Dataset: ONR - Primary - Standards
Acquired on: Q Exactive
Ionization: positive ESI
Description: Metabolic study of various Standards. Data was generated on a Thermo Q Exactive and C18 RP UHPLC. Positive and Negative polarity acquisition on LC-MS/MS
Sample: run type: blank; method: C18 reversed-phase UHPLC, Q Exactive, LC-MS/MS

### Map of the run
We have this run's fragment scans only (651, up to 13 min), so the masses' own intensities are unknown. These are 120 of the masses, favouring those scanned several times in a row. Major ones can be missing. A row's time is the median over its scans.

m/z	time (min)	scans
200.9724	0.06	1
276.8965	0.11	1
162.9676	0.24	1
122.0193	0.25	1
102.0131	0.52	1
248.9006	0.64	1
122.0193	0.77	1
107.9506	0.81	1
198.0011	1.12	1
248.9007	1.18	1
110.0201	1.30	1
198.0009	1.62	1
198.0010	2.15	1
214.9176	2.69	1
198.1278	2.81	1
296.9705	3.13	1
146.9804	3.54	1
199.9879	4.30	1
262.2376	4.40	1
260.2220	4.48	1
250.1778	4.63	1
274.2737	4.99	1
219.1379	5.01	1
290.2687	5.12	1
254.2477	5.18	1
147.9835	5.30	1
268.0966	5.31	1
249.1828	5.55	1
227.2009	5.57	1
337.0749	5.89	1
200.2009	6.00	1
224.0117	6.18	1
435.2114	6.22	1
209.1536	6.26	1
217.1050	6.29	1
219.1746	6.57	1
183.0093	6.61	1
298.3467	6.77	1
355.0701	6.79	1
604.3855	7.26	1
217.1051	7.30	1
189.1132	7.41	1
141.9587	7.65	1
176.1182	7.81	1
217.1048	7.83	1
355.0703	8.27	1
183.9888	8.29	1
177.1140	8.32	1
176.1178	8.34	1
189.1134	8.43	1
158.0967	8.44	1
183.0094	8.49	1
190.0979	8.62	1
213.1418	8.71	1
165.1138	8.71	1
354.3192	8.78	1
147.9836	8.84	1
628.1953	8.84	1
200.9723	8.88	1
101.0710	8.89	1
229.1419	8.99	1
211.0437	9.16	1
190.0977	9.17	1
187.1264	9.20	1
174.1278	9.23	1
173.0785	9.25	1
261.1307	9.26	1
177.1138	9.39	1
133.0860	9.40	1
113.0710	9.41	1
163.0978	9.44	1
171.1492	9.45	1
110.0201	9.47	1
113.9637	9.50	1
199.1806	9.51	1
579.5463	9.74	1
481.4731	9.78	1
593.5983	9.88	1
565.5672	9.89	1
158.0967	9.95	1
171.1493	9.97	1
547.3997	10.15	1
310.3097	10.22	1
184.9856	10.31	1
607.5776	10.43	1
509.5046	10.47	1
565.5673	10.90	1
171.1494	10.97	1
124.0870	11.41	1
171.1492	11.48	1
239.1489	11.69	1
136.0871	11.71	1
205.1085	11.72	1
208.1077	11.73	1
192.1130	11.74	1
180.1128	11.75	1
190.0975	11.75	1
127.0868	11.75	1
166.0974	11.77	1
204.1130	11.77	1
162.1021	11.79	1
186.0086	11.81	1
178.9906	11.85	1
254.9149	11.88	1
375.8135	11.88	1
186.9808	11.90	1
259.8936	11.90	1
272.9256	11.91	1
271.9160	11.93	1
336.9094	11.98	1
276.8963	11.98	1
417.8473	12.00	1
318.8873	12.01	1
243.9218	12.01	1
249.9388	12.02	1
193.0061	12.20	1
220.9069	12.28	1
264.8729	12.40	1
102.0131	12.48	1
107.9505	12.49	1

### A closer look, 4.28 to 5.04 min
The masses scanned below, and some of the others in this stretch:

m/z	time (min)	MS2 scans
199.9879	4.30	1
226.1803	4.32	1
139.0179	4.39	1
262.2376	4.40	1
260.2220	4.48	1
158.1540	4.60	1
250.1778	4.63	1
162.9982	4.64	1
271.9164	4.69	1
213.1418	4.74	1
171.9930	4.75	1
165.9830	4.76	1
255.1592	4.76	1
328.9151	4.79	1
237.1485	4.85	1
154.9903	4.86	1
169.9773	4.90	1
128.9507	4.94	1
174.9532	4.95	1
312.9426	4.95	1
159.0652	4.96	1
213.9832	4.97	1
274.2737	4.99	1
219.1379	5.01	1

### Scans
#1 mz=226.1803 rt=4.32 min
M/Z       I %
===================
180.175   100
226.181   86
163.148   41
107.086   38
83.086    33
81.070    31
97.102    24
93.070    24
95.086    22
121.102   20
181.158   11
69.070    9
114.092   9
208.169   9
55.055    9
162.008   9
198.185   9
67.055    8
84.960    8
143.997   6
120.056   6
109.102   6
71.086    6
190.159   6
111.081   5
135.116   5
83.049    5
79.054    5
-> Ion formula C13H24NO2+; adduct and structure open. Estimated probability 1.00.
Peak assignments: 55.055: C4H7+; 67.055: C5H7+; 69.070: C5H9+; 71.086: C5H11+; 79.054: C6H7+; 81.070: C6H9+; 83.049: C5H7O+; 83.086: C6H11+; 93.070: C7H9+; 95.086: C7H11+; 97.102: C7H13+; 107.086: C8H11+; 109.102: C8H13+; 111.081: C7H11O+; 114.092: C6H12NO+; 121.102: C9H13+; 135.116: C10H15+; 163.148: C12H19+; 180.175: C12H22N+; 181.158: C12H21O+; 190.159: C13H20N+; 198.185: C12H24NO+; 208.169: C13H22NO+; 226.181: C13H24NO2+ (precursor)

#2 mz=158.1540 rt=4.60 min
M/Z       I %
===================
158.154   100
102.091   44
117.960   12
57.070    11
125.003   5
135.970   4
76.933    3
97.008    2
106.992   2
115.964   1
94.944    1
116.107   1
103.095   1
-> Ion C9H20NO+, likely [M+H]+ of C9H19NO; structure open. Estimated probability 0.91.
Peak assignments: 57.070: C4H9+; 102.091: C5H12NO+; 158.154: C9H20NO+ (precursor)

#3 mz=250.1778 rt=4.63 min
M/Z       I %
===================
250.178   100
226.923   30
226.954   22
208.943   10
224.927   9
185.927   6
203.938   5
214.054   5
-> Likely inorganic or metal-containing ion. Estimated probability 0.80.

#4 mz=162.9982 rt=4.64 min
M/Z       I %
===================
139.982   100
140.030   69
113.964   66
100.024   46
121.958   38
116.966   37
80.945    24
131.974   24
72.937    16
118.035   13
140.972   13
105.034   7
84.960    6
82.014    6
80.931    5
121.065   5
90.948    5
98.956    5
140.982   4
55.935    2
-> Likely inorganic or metal-containing ion. Estimated probability 0.80.

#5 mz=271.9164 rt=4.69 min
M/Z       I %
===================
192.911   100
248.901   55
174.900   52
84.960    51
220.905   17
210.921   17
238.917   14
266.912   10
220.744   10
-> Likely inorganic or metal-containing ion. Estimated probability 0.80.

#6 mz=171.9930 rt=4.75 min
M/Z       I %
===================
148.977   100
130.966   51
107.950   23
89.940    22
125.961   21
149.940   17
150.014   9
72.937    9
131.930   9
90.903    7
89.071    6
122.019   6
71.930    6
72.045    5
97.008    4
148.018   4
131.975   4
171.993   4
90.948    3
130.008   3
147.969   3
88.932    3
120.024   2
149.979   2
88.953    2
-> Likely inorganic or metal-containing ion. Estimated probability 0.80.

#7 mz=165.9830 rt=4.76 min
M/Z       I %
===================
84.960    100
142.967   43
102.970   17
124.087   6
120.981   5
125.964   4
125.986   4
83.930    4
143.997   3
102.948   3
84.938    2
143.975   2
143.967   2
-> Likely inorganic or metal-containing ion. Estimated probability 0.80.

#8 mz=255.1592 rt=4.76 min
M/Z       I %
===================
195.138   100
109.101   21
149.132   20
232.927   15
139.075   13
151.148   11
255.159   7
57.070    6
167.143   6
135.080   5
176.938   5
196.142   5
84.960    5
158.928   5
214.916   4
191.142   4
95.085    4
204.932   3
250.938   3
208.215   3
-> Ion C14H23O4+, likely [M+H]+ of C14H22O4; structure open. Estimated probability 0.90.
Peak assignments: 57.070: C4H9+; 109.101: C8H13+; 135.080: C9H11O+; 139.075: C8H11O2+; 149.132: C11H17+; 151.148: C11H19+; 167.143: C11H19O+; 195.138: C12H19O2+; 255.159: C14H23O4+ (precursor)

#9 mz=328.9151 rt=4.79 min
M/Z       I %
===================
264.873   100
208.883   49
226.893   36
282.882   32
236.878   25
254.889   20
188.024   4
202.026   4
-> Likely inorganic or metal-containing ion. Estimated probability 0.80.

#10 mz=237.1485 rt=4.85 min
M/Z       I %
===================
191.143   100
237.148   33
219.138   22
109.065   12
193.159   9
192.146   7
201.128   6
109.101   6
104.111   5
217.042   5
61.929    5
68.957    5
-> Ion C14H21O3+, likely [M+H]+ of C14H20O3; structure open. Estimated probability 0.93.
Peak assignments: 109.065: C7H9O+; 109.101: C8H13+; 191.143: C13H19O+; 193.159: C13H21O+; 201.128: C14H17O+; 219.138: C14H19O2+; 237.148: C14H21O3+ (precursor)

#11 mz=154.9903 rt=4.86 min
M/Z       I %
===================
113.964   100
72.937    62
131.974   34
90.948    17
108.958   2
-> Likely inorganic or metal-containing ion. Estimated probability 0.80.

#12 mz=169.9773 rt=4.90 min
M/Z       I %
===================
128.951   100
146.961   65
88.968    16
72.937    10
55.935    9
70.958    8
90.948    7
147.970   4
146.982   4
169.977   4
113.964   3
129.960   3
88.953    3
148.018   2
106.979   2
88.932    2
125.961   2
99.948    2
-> Likely inorganic or metal-containing ion. Estimated probability 0.80.

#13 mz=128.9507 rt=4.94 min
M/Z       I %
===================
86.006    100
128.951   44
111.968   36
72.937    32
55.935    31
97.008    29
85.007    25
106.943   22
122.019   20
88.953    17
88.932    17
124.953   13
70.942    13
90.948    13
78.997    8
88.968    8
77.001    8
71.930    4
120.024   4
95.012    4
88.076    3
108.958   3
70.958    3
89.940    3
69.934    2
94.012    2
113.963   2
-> Likely inorganic or metal-containing ion. Estimated probability 0.80.

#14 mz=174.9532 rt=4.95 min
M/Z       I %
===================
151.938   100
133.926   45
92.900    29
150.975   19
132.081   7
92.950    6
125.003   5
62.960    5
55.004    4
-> Likely inorganic or metal-containing ion. Estimated probability 0.80.

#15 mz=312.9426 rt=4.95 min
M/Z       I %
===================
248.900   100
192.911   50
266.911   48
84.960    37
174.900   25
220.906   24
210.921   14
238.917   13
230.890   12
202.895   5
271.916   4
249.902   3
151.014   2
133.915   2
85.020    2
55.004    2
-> Likely inorganic or metal-containing ion. Estimated probability 0.80.

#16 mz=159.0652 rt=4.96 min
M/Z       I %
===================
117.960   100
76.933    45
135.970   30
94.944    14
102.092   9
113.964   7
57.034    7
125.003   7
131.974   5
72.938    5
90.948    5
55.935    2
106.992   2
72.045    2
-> Likely inorganic or metal-containing ion. This scan alone may not settle the call. Estimated probability 0.78.

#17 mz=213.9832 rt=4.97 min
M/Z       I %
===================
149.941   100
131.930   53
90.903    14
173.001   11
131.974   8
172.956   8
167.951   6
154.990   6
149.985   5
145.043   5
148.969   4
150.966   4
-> Likely inorganic or metal-containing ion. Estimated probability 0.80.

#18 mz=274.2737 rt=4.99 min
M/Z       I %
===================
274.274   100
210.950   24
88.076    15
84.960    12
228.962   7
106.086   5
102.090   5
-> Ion formula C16H36NO2+; adduct and structure open.

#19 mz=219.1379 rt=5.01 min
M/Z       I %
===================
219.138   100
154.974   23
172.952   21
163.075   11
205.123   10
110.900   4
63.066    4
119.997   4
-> Ion formula probably C14H19O2+.

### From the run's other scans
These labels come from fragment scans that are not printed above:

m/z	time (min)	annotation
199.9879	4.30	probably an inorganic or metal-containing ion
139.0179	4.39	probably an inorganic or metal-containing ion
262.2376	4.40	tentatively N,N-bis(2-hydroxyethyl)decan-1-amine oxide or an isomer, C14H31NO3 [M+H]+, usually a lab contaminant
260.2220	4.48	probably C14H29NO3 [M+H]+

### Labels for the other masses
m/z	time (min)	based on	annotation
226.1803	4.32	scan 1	C13H24NO2+
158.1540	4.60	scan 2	probably C9H19NO [M+H]+
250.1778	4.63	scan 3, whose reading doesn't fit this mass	unknown
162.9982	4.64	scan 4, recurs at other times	probably an inorganic or metal-containing ion (perhaps background, or a peak's tail)
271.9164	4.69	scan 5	probably an inorganic or metal-containing ion
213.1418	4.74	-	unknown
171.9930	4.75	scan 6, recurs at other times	probably an inorganic or metal-containing ion (perhaps background, or a peak's tail)
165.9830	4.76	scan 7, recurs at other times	probably an inorganic or metal-containing ion (perhaps background, or a peak's tail)
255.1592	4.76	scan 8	probably C14H22O4 [M+H]+
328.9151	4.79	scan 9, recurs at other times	probably an inorganic or metal-containing ion (perhaps background, or a peak's tail)
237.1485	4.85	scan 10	probably C14H20O3 [M+H]+
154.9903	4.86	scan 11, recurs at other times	probably an inorganic or metal-containing ion (perhaps background, or a peak's tail)
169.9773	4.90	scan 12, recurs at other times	probably an inorganic or metal-containing ion (perhaps background, or a peak's tail)
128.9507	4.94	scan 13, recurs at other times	probably an inorganic or metal-containing ion (perhaps background, or a peak's tail)
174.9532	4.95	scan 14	probably an inorganic or metal-containing ion
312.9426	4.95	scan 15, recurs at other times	probably an inorganic or metal-containing ion (perhaps background, or a peak's tail)
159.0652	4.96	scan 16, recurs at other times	probably an inorganic or metal-containing ion (perhaps background, or a peak's tail)
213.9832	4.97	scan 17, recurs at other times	probably an inorganic or metal-containing ion (perhaps background, or a peak's tail)
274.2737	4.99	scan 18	probably C16H36NO2+
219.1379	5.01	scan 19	tentatively C14H19O2+